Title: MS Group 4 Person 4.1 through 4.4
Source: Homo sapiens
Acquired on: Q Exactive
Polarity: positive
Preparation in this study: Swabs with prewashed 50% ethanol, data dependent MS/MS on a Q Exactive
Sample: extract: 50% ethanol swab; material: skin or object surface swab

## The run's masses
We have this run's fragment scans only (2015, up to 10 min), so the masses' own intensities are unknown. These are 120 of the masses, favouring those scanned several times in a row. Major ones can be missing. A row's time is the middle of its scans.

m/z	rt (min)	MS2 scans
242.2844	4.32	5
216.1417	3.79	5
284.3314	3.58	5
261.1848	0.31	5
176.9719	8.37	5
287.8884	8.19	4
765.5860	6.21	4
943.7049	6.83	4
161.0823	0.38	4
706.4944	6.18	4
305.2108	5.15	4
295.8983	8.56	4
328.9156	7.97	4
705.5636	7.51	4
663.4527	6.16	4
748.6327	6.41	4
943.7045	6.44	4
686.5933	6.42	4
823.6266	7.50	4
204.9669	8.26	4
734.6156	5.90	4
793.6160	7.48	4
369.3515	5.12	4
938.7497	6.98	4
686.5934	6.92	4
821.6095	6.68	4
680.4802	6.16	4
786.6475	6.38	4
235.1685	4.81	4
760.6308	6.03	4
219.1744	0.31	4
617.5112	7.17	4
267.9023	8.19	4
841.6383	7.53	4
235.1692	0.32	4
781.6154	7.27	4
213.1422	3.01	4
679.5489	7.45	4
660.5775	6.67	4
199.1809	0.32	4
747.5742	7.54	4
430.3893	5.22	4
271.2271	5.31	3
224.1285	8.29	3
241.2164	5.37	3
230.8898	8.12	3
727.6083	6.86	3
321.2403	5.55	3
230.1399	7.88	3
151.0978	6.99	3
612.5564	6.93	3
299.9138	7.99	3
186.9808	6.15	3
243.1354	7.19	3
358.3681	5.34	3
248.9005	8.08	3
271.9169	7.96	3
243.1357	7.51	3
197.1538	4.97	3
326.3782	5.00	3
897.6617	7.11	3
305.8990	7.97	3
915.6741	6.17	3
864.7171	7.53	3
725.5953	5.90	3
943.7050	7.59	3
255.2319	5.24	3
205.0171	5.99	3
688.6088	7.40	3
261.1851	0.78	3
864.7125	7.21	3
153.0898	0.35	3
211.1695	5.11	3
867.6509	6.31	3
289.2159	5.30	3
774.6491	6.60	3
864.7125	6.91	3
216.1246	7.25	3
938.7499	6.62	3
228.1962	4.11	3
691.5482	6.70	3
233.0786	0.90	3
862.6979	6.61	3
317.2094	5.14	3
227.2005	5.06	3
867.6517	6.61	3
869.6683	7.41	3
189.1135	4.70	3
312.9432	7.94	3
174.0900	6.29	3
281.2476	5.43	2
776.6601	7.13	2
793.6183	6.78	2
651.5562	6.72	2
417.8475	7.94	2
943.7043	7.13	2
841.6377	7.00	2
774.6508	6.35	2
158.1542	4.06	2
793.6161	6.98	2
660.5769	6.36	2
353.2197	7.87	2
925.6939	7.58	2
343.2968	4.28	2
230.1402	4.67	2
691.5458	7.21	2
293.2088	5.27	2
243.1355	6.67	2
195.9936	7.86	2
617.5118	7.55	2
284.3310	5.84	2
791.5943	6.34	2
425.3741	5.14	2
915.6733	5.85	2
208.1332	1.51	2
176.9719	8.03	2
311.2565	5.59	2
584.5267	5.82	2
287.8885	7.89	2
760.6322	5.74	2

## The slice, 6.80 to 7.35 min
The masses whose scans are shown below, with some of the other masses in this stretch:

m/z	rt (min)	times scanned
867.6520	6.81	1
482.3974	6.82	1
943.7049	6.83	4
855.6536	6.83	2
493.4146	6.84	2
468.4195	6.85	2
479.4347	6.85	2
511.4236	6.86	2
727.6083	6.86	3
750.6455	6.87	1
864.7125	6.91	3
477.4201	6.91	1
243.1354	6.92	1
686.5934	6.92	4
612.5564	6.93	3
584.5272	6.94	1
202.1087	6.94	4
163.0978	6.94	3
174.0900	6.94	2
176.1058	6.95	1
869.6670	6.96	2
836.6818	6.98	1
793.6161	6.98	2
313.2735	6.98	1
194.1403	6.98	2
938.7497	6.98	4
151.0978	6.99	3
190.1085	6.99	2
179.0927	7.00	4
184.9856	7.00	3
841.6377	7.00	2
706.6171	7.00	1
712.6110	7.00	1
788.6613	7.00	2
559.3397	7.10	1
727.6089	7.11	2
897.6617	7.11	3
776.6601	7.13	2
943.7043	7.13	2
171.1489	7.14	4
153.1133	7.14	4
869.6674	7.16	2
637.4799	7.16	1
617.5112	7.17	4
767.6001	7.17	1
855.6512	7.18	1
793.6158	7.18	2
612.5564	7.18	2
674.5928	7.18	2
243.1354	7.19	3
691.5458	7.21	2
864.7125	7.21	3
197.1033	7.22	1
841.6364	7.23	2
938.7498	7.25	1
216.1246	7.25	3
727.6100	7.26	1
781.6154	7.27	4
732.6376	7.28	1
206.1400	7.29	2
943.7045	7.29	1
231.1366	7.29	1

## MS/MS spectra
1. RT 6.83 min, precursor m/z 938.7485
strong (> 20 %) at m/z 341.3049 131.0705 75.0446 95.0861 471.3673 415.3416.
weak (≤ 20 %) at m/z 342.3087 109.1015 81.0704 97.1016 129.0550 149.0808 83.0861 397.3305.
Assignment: By mass alone: 131.0705 C6H11O3+, 129.0550 C6H9O3+, 109.1015 C8H13+, 97.1016 C7H13+, 95.0861 C7H11+, 83.0861 C6H11+, 81.0704 C6H9+, 75.0446 C3H7O2+. No formula scored well. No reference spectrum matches.

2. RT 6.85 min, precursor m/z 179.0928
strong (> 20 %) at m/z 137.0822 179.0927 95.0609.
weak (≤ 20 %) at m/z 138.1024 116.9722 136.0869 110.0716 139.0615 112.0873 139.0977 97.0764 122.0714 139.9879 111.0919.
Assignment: Likely formula C8H10N4O ([M+H]+, ion C8H11N4O+).
Peak assignments: 179.0927 C8H11N4O+ (precursor) | 139.0615 C5H7N4O+ | 137.0822 C6H9N4+ | 136.0869 C7H10N3+ | 122.0714 C6H8N3+ | 112.0873 C5H10N3+ | 111.0919 C6H11N2+ | 110.0716 C5H8N3+ | 97.0764 C5H9N2+ | 95.0609 C5H7N2+

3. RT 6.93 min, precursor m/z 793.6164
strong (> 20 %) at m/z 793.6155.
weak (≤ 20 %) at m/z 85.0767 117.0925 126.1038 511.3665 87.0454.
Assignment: Composition C45H86NaO9+; not identified further. This ion alone may not settle the call.

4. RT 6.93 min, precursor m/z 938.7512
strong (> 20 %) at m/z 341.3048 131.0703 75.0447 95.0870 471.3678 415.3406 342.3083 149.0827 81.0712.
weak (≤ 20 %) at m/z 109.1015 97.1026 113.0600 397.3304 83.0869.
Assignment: By mass alone: 149.0827 C7H9N4+, 113.0600 C6H9O2+, 109.1015 C8H13+, 75.0447 C3H7O2+. No formula scored well. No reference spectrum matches.

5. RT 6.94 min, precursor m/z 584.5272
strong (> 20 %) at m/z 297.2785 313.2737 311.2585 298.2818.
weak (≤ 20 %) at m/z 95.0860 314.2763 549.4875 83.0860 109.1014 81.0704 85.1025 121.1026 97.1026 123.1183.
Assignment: Lipid: DG 16:0_16:1 (C35H66O5, [M+NH4]+).
Peak assignments: 311.2585 C19H35O3+ | 123.1183 C9H15+ | 121.1026 C9H13+ | 109.1014 C8H13+ | 95.0860 C7H11+ | 85.1025 C6H13+ | 83.0860 C6H11+ | 81.0704 C6H9+

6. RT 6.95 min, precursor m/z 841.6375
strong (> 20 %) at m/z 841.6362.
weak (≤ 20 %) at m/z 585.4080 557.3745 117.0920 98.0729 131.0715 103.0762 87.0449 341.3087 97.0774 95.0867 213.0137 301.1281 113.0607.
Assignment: By mass alone: 117.0920 C6H13O2+, 113.0607 C6H9O2+, 103.0762 C5H11O2+, 87.0449 C4H7O2+. No formula scored well. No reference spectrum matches.

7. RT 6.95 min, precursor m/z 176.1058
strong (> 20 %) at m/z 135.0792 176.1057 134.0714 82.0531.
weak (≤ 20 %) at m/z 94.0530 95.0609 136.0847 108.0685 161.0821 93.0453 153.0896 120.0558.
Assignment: By mass alone: 134.0714 C7H8N3+. No formula scored well. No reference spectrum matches.

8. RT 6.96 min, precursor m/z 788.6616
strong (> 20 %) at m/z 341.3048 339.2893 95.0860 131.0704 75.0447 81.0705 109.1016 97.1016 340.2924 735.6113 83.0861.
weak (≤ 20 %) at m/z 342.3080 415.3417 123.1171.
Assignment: Likely formula C45H86O9 ([M+NH4]+, ion C45H90NO9+). Likely class: Glycerolipids.
Possible structures for C45H86O9 [M+NH4]+ (probability): CCCCCCCCC=CCCCCCCCC(=O)OCC(O)COCC(O)COCC(O)COC(=O)CCCCCCCCCCCCCCCCC (in silico): 13% | CCCCCCCCC=CCCCCCCCC(=O)OCC(COC(=O)CCCCCCCCCCCCCCCCC)OCC(CO)OCC(O)CO: 5% | not listed: 82%
Peak assignments: 131.0704 C6H11O3+ | 123.1171 C9H15+ | 109.1016 C8H13+ | 97.1016 C7H13+ | 95.0860 C7H11+ | 83.0861 C6H11+ | 81.0705 C6H9+ | 75.0447 C3H7O2+

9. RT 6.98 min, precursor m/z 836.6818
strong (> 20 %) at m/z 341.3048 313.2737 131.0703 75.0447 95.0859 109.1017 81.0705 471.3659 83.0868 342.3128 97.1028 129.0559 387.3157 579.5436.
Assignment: By mass alone: 109.1017 C8H13+, 95.0859 C7H11+, 81.0705 C6H9+, 75.0447 C3H7O2+. No formula scored well. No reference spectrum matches.

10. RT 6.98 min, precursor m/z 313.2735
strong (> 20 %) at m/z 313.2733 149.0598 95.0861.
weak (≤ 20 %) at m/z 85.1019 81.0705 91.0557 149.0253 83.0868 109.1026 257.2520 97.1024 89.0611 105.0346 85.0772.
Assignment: Tentative composition C19H37O3+. May be an in-source fragment.
Peak assignments: 313.2733 C19H37O3+ (precursor) | 109.1026 C8H13+ | 97.1024 C7H13+ | 95.0861 C7H11+ | 85.1019 C6H13+ | 83.0868 C6H11+ | 81.0705 C6H9+

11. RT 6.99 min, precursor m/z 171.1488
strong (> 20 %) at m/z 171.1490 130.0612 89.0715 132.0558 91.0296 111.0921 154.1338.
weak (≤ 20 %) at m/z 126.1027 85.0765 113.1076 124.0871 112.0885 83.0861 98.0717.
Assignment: Tentative composition C9H19N2O+. This spectrum alone may not be enough to confirm it.

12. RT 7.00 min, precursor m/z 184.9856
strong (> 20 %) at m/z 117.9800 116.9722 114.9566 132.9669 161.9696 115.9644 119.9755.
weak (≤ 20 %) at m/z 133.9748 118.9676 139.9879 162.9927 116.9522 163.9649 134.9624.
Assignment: Reads as inorganic or metal-containing ion.

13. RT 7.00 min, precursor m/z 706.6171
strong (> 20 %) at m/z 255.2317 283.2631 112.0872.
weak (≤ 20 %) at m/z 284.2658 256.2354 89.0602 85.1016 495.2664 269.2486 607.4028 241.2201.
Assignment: By mass alone: 112.0872 C5H10N3+, 89.0602 C4H9O2+, 85.1016 C6H13+. No formula scored well. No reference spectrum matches.

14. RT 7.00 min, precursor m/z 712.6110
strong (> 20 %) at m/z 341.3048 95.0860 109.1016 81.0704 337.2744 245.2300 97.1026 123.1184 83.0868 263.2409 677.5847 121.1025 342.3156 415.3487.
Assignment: By mass alone: 109.1016 C8H13+, 95.0860 C7H11+, 81.0704 C6H9+. No formula scored well. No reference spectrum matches.

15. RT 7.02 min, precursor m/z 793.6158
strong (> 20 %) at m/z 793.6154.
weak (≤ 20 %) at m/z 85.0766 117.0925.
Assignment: Composition C45H86NaO9+; not identified further. This ion alone may not settle the call.

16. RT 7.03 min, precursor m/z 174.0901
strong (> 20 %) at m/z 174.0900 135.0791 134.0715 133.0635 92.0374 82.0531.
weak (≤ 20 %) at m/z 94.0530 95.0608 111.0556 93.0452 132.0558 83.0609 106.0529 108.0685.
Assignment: By mass alone: 134.0715 C7H8N3+, 132.0558 C7H6N3+. No formula scored well. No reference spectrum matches.

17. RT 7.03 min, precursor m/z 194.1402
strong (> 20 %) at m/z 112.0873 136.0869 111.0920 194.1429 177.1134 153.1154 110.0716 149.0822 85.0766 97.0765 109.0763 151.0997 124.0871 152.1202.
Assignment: Mass differences fit NH3 to 177.1134, C2H7N to 149.0822. By mass alone: 124.0871 C6H10N3+, 112.0873 C5H10N3+, 111.0920 C6H11N2+, 110.0716 C5H8N3+, 109.0763 C6H9N2+, 97.0765 C5H9N2+, 85.0766 C4H9N2+. Possible markers: 110.0716 (histidine immonium). No formula scored well. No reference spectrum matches.

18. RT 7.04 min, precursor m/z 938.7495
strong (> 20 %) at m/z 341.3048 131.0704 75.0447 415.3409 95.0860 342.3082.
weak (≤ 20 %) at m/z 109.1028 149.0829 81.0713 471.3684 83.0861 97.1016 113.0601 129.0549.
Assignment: By mass alone: 149.0829 C7H9N4+, 129.0549 C6H9O3+, 113.0601 C6H9O2+, 97.1016 C7H13+, 95.0860 C7H11+, 83.0861 C6H11+, 75.0447 C3H7O2+. No formula scored well. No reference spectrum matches.

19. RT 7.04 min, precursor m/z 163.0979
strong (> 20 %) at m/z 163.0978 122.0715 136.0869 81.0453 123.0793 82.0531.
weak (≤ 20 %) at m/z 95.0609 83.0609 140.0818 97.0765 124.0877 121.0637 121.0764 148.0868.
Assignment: Composition C8H11N4+; not identified further.
Peak assignments: 163.0978 C8H11N4+ (precursor) | 136.0869 C7H10N3+ | 124.0877 C6H10N3+ | 123.0793 C6H9N3+• | 122.0715 C6H8N3+ | 121.0764 C7H9N2+ | 97.0765 C5H9N2+ | 95.0609 C5H7N2+ | 83.0609 C4H7N2+ | 81.0453 C4H5N2+

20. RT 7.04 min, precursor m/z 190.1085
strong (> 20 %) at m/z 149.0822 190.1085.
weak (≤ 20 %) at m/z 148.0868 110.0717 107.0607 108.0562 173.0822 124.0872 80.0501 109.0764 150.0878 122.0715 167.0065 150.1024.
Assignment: Composition C9H12N5+; not identified further.
Peak assignments: 190.1085 C9H12N5+ (precursor) | 173.0822 C9H9N4+ | 150.1024 C8H12N3+ | 149.0822 C7H9N4+ | 148.0868 C8H10N3+ | 124.0872 C6H10N3+ | 122.0715 C6H8N3+ | 110.0717 C5H8N3+ | 109.0764 C6H9N2+ | 108.0562 C5H6N3+ | 107.0607 C6H7N2+ | 80.0501 C5H6N+

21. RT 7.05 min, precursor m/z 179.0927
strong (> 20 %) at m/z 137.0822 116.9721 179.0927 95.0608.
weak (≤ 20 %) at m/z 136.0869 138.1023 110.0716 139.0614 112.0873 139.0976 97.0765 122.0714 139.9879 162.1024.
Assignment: Likely formula C8H10N4O ([M+H]+, ion C8H11N4O+).
Peak assignments: 179.0927 C8H11N4O+ (precursor) | 139.0614 C5H7N4O+ | 137.0822 C6H9N4+ | 136.0869 C7H10N3+ | 122.0714 C6H8N3+ | 112.0873 C5H10N3+ | 110.0716 C5H8N3+ | 97.0765 C5H9N2+ | 95.0608 C5H7N2+

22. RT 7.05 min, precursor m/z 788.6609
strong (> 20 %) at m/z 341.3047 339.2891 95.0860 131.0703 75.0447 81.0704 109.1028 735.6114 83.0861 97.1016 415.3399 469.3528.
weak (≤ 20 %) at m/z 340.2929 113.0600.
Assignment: By mass alone: 113.0600 C6H9O2+, 97.1016 C7H13+, 95.0860 C7H11+, 83.0861 C6H11+, 81.0704 C6H9+, 75.0447 C3H7O2+. No formula scored well. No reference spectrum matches.

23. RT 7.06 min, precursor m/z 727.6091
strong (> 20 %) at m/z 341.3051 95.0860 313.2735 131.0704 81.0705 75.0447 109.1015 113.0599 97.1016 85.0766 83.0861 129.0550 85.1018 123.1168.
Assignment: By mass alone: 131.0704 C6H11O3+, 129.0550 C6H9O3+, 123.1168 C9H15+, 113.0599 C6H9O2+, 109.1015 C8H13+, 97.1016 C7H13+, 95.0860 C7H11+, 85.1018 C6H13+, 85.0766 C4H9N2+, 83.0861 C6H11+, 81.0705 C6H9+, 75.0447 C3H7O2+. No formula scored well. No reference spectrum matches.

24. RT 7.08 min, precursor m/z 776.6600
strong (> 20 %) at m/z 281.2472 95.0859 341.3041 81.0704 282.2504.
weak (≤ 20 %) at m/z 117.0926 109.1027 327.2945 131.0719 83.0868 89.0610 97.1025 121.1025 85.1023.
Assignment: By mass alone: 95.0859 C7H11+, 81.0704 C6H9+. No formula scored well. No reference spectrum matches.

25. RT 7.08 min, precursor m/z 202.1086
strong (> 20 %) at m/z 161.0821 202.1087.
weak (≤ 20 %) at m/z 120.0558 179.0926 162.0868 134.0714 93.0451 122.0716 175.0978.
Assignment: Composition C10H12N5+; not identified further.
Peak assignments: 202.1087 C10H12N5+ (precursor) | 175.0978 C9H11N4+ | 161.0821 C8H9N4+ | 134.0714 C7H8N3+ | 122.0716 C6H8N3+ | 120.0558 C6H6N3+ | 93.0451 C5H5N2+

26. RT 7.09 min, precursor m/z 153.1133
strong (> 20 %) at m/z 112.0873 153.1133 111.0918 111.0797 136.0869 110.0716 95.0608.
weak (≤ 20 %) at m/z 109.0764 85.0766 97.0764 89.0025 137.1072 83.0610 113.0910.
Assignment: Composition C7H13N4+; not identified further.
Peak assignments: 153.1133 C7H13N4+ (precursor) | 136.0869 C7H10N3+ | 112.0873 C5H10N3+ | 111.0918 C6H11N2+ | 110.0716 C5H8N3+ | 109.0764 C6H9N2+ | 97.0764 C5H9N2+ | 95.0608 C5H7N2+ | 85.0766 C4H9N2+ | 83.0610 C4H7N2+

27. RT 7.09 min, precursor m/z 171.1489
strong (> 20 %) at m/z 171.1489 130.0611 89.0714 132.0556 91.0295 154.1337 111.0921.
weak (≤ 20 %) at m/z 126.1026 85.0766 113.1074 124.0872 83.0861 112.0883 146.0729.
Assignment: By mass alone: 126.1026 C6H12N3+, 113.1074 C6H13N2+, 111.0921 C6H11N2+, 89.0714 C3H9N2O+, 85.0766 C4H9N2+, 83.0861 C6H11+. No formula scored well. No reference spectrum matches.

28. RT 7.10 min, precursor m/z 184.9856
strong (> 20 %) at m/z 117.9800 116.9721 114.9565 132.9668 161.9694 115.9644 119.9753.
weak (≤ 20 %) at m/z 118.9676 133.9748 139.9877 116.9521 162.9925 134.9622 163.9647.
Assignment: Reads as inorganic or metal-containing ion.

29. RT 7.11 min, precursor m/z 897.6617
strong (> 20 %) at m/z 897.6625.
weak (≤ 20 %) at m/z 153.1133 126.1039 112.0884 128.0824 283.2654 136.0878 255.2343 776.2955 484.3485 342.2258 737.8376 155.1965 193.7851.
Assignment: By mass alone: 136.0878 C7H10N3+, 128.0824 C5H10N3O+. No formula scored well. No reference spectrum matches.

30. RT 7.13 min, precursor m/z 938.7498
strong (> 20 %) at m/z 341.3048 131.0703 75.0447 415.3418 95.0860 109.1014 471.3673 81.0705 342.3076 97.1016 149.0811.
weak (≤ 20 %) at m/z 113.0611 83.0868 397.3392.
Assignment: By mass alone: 109.1014 C8H13+, 97.1016 C7H13+, 95.0860 C7H11+, 81.0705 C6H9+, 75.0447 C3H7O2+. No formula scored well. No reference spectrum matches.

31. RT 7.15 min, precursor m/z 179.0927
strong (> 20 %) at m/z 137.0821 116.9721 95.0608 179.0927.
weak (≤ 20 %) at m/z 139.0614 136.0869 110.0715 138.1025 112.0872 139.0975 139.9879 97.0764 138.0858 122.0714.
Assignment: Likely formula C8H10N4O ([M+H]+, ion C8H11N4O+).
Peak assignments: 179.0927 C8H11N4O+ (precursor) | 139.0614 C5H7N4O+ | 137.0821 C6H9N4+ | 136.0869 C7H10N3+ | 122.0714 C6H8N3+ | 112.0872 C5H10N3+ | 110.0715 C5H8N3+ | 97.0764 C5H9N2+ | 95.0608 C5H7N2+

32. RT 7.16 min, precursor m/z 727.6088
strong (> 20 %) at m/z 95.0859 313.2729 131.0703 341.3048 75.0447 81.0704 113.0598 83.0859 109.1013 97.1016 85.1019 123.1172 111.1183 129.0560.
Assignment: By mass alone: 123.1172 C9H15+, 113.0598 C6H9O2+, 109.1013 C8H13+, 97.1016 C7H13+, 95.0859 C7H11+, 85.1019 C6H13+, 83.0859 C6H11+, 81.0704 C6H9+, 75.0447 C3H7O2+. No formula scored well. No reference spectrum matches.

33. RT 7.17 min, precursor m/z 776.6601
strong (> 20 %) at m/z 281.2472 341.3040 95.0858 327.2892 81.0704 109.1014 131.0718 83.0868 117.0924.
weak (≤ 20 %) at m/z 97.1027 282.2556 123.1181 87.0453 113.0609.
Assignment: By mass alone: 109.1014 C8H13+, 95.0858 C7H11+, 81.0704 C6H9+. No formula scored well. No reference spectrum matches.

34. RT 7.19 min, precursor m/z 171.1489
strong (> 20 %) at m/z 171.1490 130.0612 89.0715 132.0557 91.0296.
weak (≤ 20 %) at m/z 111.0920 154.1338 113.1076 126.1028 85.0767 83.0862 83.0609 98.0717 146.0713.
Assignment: Tentative composition C9H19N2O+. This spectrum alone may not be enough to confirm it.

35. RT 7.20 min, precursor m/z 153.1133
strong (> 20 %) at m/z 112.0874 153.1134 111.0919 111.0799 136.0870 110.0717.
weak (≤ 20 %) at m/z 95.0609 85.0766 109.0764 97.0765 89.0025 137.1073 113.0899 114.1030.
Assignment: Composition C7H13N4+; not identified further.
Peak assignments: 153.1134 C7H13N4+ (precursor) | 136.0870 C7H10N3+ | 114.1030 C5H12N3+ | 112.0874 C5H10N3+ | 111.0919 C6H11N2+ | 110.0717 C5H8N3+ | 109.0764 C6H9N2+ | 97.0765 C5H9N2+ | 95.0609 C5H7N2+ | 85.0766 C4H9N2+

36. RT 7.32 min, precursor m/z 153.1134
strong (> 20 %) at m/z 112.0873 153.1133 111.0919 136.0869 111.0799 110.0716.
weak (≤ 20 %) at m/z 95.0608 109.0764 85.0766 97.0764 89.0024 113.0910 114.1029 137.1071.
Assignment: Composition C7H13N4+; not identified further.
Peak assignments: 153.1133 C7H13N4+ (precursor) | 136.0869 C7H10N3+ | 114.1029 C5H12N3+ | 112.0873 C5H10N3+ | 111.0919 C6H11N2+ | 110.0716 C5H8N3+ | 109.0764 C6H9N2+ | 97.0764 C5H9N2+ | 95.0608 C5H7N2+ | 85.0766 C4H9N2+

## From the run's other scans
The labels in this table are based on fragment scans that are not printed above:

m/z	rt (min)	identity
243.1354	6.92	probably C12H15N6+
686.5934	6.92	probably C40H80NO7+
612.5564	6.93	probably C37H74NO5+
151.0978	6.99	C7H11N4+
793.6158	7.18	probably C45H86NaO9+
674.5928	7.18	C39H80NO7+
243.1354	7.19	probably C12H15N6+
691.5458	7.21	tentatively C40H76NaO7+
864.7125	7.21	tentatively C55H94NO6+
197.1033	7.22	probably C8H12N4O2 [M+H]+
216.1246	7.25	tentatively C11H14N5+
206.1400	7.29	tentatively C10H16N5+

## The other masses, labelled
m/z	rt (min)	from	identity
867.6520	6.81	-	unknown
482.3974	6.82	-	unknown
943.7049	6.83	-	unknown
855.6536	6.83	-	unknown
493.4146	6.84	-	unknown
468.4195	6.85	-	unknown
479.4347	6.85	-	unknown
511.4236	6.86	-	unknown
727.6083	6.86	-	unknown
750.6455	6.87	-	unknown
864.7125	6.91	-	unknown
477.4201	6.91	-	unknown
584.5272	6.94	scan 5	DG 16:0_16:1, C35H66O5 [M+NH4]+
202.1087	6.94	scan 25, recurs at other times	C10H12N5+ (perhaps background, or a peak's tail)
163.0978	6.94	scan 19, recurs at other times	C8H11N4+ (perhaps background, or a peak's tail)
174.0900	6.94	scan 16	unknown
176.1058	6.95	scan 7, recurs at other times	unknown (perhaps background, or a peak's tail)
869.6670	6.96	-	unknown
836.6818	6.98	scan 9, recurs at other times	unknown (perhaps background, or a peak's tail)
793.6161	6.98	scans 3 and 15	probably C45H86NaO9+
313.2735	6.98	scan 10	tentatively C19H37O3+
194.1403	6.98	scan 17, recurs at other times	unknown (perhaps background, or a peak's tail)
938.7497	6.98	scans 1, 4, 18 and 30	unknown
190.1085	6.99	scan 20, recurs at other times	C9H12N5+ (perhaps background, or a peak's tail)
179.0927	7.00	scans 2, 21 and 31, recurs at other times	probably C8H10N4O [M+H]+ (perhaps background, or a peak's tail)
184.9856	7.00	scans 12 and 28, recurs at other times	probably an inorganic or metal-containing ion (perhaps background, or a peak's tail)
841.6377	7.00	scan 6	unknown
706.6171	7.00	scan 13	unknown
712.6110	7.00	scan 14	unknown
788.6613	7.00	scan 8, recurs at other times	probably C45H86O9 [M+NH4]+ (perhaps background, or a peak's tail)
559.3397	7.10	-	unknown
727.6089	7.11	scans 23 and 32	unknown
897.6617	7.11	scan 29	unknown
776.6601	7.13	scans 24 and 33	unknown
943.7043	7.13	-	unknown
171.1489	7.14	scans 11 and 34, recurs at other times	tentatively C9H19N2O+ (perhaps background, or a peak's tail)
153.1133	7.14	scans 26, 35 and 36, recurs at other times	C7H13N4+ (perhaps background, or a peak's tail)
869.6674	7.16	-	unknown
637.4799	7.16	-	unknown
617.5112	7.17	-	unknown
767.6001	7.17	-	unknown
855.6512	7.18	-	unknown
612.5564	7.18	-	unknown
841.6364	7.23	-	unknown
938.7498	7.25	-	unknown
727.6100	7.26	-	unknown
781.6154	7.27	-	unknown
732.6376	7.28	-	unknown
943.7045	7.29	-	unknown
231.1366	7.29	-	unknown